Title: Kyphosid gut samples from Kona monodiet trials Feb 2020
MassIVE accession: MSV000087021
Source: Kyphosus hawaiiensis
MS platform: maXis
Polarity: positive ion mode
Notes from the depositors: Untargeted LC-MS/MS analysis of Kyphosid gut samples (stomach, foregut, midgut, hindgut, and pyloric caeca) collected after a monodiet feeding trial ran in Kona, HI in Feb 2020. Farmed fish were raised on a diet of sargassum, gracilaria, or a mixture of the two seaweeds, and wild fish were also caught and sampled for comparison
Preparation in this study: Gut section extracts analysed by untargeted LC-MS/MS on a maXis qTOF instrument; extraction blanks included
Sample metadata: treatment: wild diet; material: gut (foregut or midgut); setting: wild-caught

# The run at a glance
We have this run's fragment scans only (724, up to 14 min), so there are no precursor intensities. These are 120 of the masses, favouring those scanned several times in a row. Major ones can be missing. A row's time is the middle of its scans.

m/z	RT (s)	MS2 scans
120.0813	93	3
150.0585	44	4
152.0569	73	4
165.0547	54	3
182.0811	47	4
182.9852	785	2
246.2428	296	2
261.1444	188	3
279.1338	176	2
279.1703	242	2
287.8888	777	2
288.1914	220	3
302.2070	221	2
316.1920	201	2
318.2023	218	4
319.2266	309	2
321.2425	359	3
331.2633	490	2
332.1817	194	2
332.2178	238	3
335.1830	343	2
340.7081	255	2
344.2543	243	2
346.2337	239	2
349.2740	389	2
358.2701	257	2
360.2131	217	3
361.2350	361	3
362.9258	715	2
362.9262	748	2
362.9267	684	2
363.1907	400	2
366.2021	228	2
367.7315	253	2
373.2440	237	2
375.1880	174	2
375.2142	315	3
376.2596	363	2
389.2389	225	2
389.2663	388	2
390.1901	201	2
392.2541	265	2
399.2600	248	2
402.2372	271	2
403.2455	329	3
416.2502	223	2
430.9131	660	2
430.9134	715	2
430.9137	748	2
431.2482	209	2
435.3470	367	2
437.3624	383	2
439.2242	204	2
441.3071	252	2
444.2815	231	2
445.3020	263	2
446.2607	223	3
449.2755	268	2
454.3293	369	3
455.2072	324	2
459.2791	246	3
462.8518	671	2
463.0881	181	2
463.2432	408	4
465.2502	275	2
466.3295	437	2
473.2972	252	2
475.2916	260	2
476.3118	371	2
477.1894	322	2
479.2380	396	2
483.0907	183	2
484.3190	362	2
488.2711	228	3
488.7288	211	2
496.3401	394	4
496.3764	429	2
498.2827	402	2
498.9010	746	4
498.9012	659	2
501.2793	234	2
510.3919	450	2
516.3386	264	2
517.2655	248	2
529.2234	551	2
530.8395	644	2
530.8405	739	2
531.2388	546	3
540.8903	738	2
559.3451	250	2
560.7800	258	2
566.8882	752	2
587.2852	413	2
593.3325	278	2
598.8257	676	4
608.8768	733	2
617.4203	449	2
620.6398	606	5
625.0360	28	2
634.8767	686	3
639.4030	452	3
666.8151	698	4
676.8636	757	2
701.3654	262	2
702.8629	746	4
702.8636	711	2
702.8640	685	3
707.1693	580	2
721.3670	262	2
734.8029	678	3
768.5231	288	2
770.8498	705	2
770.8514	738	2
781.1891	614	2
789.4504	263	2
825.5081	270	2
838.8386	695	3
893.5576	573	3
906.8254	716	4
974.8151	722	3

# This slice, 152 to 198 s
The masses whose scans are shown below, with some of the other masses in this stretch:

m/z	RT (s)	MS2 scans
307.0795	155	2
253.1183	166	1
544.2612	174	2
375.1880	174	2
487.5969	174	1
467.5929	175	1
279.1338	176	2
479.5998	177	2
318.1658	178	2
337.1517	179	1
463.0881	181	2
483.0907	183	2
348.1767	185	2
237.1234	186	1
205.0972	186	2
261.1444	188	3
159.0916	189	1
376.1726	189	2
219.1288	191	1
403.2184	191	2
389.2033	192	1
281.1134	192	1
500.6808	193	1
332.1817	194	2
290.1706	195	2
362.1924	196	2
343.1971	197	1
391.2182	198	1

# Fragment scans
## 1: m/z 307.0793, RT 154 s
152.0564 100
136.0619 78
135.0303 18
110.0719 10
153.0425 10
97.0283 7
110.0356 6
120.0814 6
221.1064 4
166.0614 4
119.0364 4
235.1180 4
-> Fragments with one fitting formula: 136.0619 C5H6N5+, 135.0303 C5H3N4O+, 120.0814 C8H10N+, 110.0719 C5H8N3+, 110.0356 C4H4N3O+, 97.0283 C5H5O2+. Ranked ion formulas (unconfirmed): C12H15N6S2+, score 0.10.

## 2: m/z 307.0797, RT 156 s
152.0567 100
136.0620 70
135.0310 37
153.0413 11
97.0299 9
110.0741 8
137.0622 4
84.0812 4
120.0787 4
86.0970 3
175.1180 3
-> Fragments with one fitting formula: 136.0620 C5H6N5+, 135.0310 C5H3N4O+.

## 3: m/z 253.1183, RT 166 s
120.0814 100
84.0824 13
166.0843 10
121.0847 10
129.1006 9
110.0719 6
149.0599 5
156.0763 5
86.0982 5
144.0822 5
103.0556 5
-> [M+H]+ of C12H16N2O4; a weak lead is Ser-phe, NC(CO)C(=O)NC(Cc1ccccc1)C(=O)O or something close to it. Estimated probability 0.66. Class: Carboxylic acids and derivatives.
Fragment ions: 120.0814: C8H10N+; 149.0599: C9H9O2+

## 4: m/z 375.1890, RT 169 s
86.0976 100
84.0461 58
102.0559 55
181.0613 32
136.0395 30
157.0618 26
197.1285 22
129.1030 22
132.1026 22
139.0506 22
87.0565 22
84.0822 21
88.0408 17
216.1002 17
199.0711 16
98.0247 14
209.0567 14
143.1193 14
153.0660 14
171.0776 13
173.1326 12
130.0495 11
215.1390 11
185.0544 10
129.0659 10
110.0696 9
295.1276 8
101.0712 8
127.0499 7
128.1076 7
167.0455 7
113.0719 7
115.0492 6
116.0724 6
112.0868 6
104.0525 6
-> [M+H]+ of C15H26N4O7; a weak lead is Asn-Glu-Ile, CCC(C)C(NC(=O)C(CCC(=O)O)NC(=O)C(N)CC(N)=O)C(=O)O or something close to it. Estimated probability 0.51.
Chance of each structure for C15H26N4O7 [M+H]+: Asn-Glu-Ile, CCC(C)C(NC(=O)C(CCC(=O)O)NC(=O)C(N)CC(N)=O)C(=O)O (33%); Asn-Glu-Leu, CC(C)CC(NC(=O)C(CCC(=O)O)NC(=O)C(N)CC(N)=O)C(=O)O (3%); other (64%)
Fragment ions: 86.0976: C5H12N+; 87.0565: C3H7N2O+; 98.0247: C4H4NO2+; 101.0712: C4H9N2O+; 102.0559: C4H8NO2+; 112.0868: C5H10N3+; 113.0719: C5H9N2O+; 127.0499: C5H7N2O2+; 128.1076: C7H14NO+; 129.0659: C5H9N2O2+; 129.1030: C6H13N2O+; 130.0495: C5H8NO3+; 132.1026: C6H14NO2+; 136.0395: C7H6NO2+; 139.0506: C6H7N2O2+; 153.0660: C7H9N2O2+; 157.0618: C6H9N2O3+; 167.0455: C7H7N2O3+; 171.0776: C7H11N2O3+; 173.1326: C13H17+; 181.0613: C8H9N2O3+; 197.1285: C10H17N2O2+; 199.0711: C8H11N2O4+; 215.1390: C10H19N2O3+

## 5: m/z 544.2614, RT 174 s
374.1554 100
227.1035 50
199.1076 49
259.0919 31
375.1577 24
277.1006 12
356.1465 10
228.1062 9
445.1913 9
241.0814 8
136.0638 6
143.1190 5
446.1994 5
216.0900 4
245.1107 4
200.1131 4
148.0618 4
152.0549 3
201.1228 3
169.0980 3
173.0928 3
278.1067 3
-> Ion C23H38N5O10+, likely [M+H]+ of C23H37N5O10; structure open. Estimated probability 0.99. Class: Polypeptides.
Chance of each structure for C23H37N5O10 [M+H]+: CC(NC(=O)C(N)C(C)C)C(=O)N1CCCC1C(=O)NC(CCC(=O)O)C(=O)NC(CCC(=O)O)C(=O)O (53%); CC(N)C(=O)NC(C(=O)N1CCCC1C(=O)NC(CCC(=O)O)C(=O)NC(CCC(=O)O)C(=O)O)C(C)C (in silico) (4%); other (43%)
Fragment ions: 143.1190: C7H15N2O+; 199.1076: C9H15N2O3+; 227.1035: C10H15N2O4+; 245.1107: C5H17N4O7+; 259.0919: C8H13N5O5+•; 277.1006: C5H17N4O9+; 356.1465: C15H22N3O7+

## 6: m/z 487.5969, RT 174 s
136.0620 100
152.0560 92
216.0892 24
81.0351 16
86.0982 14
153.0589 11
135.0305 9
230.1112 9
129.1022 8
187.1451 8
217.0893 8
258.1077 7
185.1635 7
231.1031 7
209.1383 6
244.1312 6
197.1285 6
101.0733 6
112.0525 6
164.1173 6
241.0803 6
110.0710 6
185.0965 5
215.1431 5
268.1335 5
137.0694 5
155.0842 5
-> Fragments with one fitting formula: 136.0620 C5H6N5+, 135.0305 C5H3N4O+, 129.1022 C6H13N2O+.

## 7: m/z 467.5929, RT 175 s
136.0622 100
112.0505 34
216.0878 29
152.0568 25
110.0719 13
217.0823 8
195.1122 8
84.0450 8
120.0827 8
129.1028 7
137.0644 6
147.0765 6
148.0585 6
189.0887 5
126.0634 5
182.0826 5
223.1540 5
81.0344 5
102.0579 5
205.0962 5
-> Fragments with one fitting formula: 147.0765 C5H11N2O3+, 136.0622 C5H6N5+, 129.1028 C6H13N2O+, 112.0505 C4H6N3O+, 110.0719 C5H8N3+, 84.0450 C4H6NO+.

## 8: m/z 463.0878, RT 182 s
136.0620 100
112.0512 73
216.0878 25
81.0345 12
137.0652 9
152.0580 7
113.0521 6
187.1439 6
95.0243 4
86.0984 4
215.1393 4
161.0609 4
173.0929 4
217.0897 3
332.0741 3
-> Fragments with one fitting formula: 136.0620 C5H6N5+, 112.0512 C4H6N3O+.

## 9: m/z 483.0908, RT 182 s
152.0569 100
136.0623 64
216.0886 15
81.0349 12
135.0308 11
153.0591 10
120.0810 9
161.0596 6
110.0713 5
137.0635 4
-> Fragments with one fitting formula: 136.0623 C5H6N5+, 135.0308 C5H3N4O+, 120.0810 C8H10N+, 110.0713 C5H8N3+.

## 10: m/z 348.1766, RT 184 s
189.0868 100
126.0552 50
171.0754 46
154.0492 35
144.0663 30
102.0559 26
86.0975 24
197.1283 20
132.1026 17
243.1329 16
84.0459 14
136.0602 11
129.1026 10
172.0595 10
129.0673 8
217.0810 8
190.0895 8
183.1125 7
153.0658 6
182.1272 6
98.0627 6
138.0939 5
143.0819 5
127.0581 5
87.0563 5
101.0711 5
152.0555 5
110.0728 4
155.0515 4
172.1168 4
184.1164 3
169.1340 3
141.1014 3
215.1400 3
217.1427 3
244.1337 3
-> Ion C14H26N3O7+, likely [M+H]+ of C14H25N3O7; structure open. Estimated probability 0.97.
Chance of each structure for C14H25N3O7 [M+H]+: Ser-Glu-Leu, CC(C)CC(NC(=O)C(CCC(=O)O)NC(=O)C(N)CO)C(=O)O (12%); Ser-Glu-Ile, CCC(C)C(NC(=O)C(CCC(=O)O)NC(=O)C(N)CO)C(=O)O (10%); other (78%)
Fragment ions: 86.0975: C5H12N+; 87.0563: C3H7N2O+; 101.0711: C4H9N2O+; 102.0559: C4H8NO2+; 126.0552: C6H8NO2+; 129.1026: C6H13N2O+; 132.1026: C6H14NO2+; 136.0602: C4H10NO4+; 143.0819: C6H11N2O2+; 144.0663: C6H10NO3+; 152.0555: C4H10NO5+; 153.0658: C7H9N2O2+; 183.1125: C9H15N2O2+; 189.0868: C7H13N2O4+; 197.1283: C10H17N2O2+

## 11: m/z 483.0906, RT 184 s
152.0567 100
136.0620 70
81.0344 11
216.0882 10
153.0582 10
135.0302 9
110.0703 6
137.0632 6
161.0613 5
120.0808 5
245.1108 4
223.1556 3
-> Fragments with one fitting formula: 136.0620 C5H6N5+, 135.0302 C5H3N4O+, 120.0808 C8H10N+.

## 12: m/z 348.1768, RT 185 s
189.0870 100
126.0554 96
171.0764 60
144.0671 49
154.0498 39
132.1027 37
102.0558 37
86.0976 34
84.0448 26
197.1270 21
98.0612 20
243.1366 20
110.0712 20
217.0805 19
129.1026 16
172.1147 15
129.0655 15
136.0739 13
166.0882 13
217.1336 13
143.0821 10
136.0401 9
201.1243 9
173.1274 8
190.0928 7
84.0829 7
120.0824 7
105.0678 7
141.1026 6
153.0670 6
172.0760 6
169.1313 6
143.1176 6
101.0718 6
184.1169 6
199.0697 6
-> Ion C14H26N3O7+, likely [M+H]+ of C14H25N3O7; structure open. Estimated probability 0.97.
Chance of each structure for C14H25N3O7 [M+H]+: Ser-Glu-Leu, CC(C)CC(NC(=O)C(CCC(=O)O)NC(=O)C(N)CO)C(=O)O (12%); Ser-Glu-Ile, CCC(C)C(NC(=O)C(CCC(=O)O)NC(=O)C(N)CO)C(=O)O (10%); other (78%)
Fragment ions: 84.0448: C4H6NO+; 86.0976: C5H12N+; 98.0612: C5H8NO+; 101.0718: C4H9N2O+; 102.0558: C4H8NO2+; 110.0712: C5H8N3+; 126.0554: C6H8NO2+; 129.0655: C5H9N2O2+; 129.1026: C6H13N2O+; 132.1027: C6H14NO2+; 136.0401: C7H6NO2+; 141.1026: C7H13N2O+; 143.0821: C6H11N2O2+; 143.1176: C7H15N2O+; 153.0670: C7H9N2O2+; 154.0498: C7H8NO3+; 171.0764: C7H11N2O3+; 172.0760: C11H10NO+; 189.0870: C7H13N2O4+; 201.1243: C9H17N2O3+; 217.1336: C13H17N2O+

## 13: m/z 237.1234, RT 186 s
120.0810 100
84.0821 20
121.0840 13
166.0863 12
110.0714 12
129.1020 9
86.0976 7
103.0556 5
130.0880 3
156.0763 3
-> Ion C12H17N2O3+, likely [M+H]+ of C12H16N2O3; structure open. Estimated probability 0.92. Class: Carboxylic acids and derivatives. A better scan would help confirm this.
Chance of each structure for C12H16N2O3 [M+H]+: 2-(ethylcarbamoylamino)-3-phenylpropanoic acid, CCNC(=O)NC(Cc1ccccc1)C(=O)O (13%); Ala-phe, CC(N)C(=O)NC(Cc1ccccc1)C(=O)O (10%); beta-Ala-Phe, NCCC(=O)NC(Cc1ccccc1)C(=O)O (4%); other (73%)
Fragment ions: 86.0976: C5H12N+; 120.0810: C8H10N+; 129.1020: C6H13N2O+; 166.0863: C9H12NO2+ (loss of C3H5NO)

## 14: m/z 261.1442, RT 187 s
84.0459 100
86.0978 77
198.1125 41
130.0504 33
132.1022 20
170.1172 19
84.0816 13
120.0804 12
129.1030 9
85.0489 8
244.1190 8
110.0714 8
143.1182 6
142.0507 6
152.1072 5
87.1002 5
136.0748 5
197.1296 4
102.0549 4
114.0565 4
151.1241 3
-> Composition C11H21N2O5+; not identified further.

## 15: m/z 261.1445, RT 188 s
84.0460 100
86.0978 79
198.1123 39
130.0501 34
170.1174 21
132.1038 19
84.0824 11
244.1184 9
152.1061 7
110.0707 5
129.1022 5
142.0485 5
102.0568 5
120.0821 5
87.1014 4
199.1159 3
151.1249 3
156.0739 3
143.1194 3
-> Composition C11H21N2O5+; not identified further. A better scan would help confirm this.

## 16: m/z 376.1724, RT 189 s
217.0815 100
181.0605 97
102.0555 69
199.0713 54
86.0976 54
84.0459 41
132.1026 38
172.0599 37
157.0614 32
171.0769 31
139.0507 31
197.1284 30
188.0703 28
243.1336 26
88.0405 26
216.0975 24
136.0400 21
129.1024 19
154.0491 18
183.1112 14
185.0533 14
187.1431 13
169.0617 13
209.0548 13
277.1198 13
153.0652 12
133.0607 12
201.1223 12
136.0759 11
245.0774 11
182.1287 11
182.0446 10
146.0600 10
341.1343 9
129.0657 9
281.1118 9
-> Ion C15H26N3O8+, likely [M+H]+ of C15H25N3O8; structure open. A better scan would help confirm this. Estimated probability 0.89.
Chance of each structure for C15H25N3O8 [M+H]+: Asp-Glu-Leu, CC(C)CC(NC(=O)C(CCC(=O)O)NC(=O)C(N)CC(=O)O)C(=O)O (8%); Asp-Glu-Ile, CCC(C)C(NC(=O)C(CCC(=O)O)NC(=O)C(N)CC(=O)O)C(=O)O (5%); Glu-Asp-Ile, CCC(C)C(NC(=O)C(CC(=O)O)NC(=O)C(N)CCC(=O)O)C(=O)O (3%); other (84%)
Fragment ions: 86.0976: C5H12N+; 88.0405: C3H6NO2+; 102.0555: C4H8NO2+; 129.0657: C5H9N2O2+; 129.1024: C6H13N2O+; 132.1026: C6H14NO2+; 133.0607: C4H9N2O3+; 136.0400: C7H6NO2+; 136.0759: C8H10NO+; 139.0507: C6H7N2O2+; 146.0600: C9H8NO+; 157.0614: C6H9N2O3+; 169.0617: C7H9N2O3+; 171.0769: C7H11N2O3+; 181.0605: C8H9N2O3+; 182.0446: C8H8NO4+; 182.1287: C9H16N3O+; 188.0703: C11H10NO2+; 197.1284: C10H17N2O2+; 199.0713: C8H11N2O4+; 245.0774: C9H13N2O6+; 277.1198: C14H17N2O4+; 341.1343: C15H21N2O7+ (loss of H2O + NH3)

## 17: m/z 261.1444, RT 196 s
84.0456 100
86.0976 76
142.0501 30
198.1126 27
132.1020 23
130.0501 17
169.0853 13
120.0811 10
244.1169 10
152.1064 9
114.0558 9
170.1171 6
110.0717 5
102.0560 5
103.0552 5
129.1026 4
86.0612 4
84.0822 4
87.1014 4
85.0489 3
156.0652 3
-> [M+H]+ of C11H20N2O5; a weak lead is gamma-Glutamylleucine, CC(C)CC(NC(=O)CCC(N)C(=O)O)C(=O)O or something close to it. Estimated probability 0.52. Class: Carboxylic acids and derivatives. A better scan would help confirm this.
Fragment ions: 84.0456: C4H6NO+; 86.0612: C4H8NO+; 86.0976: C5H12N+; 102.0560: C4H8NO2+; 103.0552: C8H7+; 114.0558: C5H8NO2+; 120.0811: C8H10N+; 129.1026: C6H13N2O+; 130.0501: C5H8NO3+; 132.1020: C6H14NO2+; 142.0501: C6H8NO3+; 170.1171: C9H16NO2+ (loss of C2H5NO3); 198.1126: C10H16NO3+ (loss of CH5NO2)

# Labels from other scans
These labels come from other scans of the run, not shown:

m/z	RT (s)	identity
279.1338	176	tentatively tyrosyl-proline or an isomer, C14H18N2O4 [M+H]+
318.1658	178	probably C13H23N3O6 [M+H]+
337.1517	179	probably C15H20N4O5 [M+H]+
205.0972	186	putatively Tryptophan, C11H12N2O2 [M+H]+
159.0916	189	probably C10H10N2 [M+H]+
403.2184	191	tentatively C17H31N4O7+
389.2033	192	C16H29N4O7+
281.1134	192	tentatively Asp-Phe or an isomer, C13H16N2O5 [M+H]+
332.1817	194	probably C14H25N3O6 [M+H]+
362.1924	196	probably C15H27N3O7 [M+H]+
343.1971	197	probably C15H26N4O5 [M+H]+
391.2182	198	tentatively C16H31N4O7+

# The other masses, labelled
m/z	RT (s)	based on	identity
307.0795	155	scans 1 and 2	not assigned
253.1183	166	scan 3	tentatively Ser-phe or an isomer, C12H16N2O4 [M+H]+
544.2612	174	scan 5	probably C23H37N5O10 [M+H]+
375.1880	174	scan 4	tentatively Asn-Glu-Ile or an isomer, C15H26N4O7 [M+H]+
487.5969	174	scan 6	not assigned
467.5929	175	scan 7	not assigned
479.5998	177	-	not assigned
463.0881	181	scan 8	not assigned
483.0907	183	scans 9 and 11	not assigned
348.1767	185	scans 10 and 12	probably C14H25N3O7 [M+H]+
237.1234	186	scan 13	probably C12H16N2O3 [M+H]+
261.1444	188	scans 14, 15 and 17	tentatively gamma-Glutamylleucine or an isomer, C11H20N2O5 [M+H]+
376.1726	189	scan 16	probably C15H25N3O8 [M+H]+
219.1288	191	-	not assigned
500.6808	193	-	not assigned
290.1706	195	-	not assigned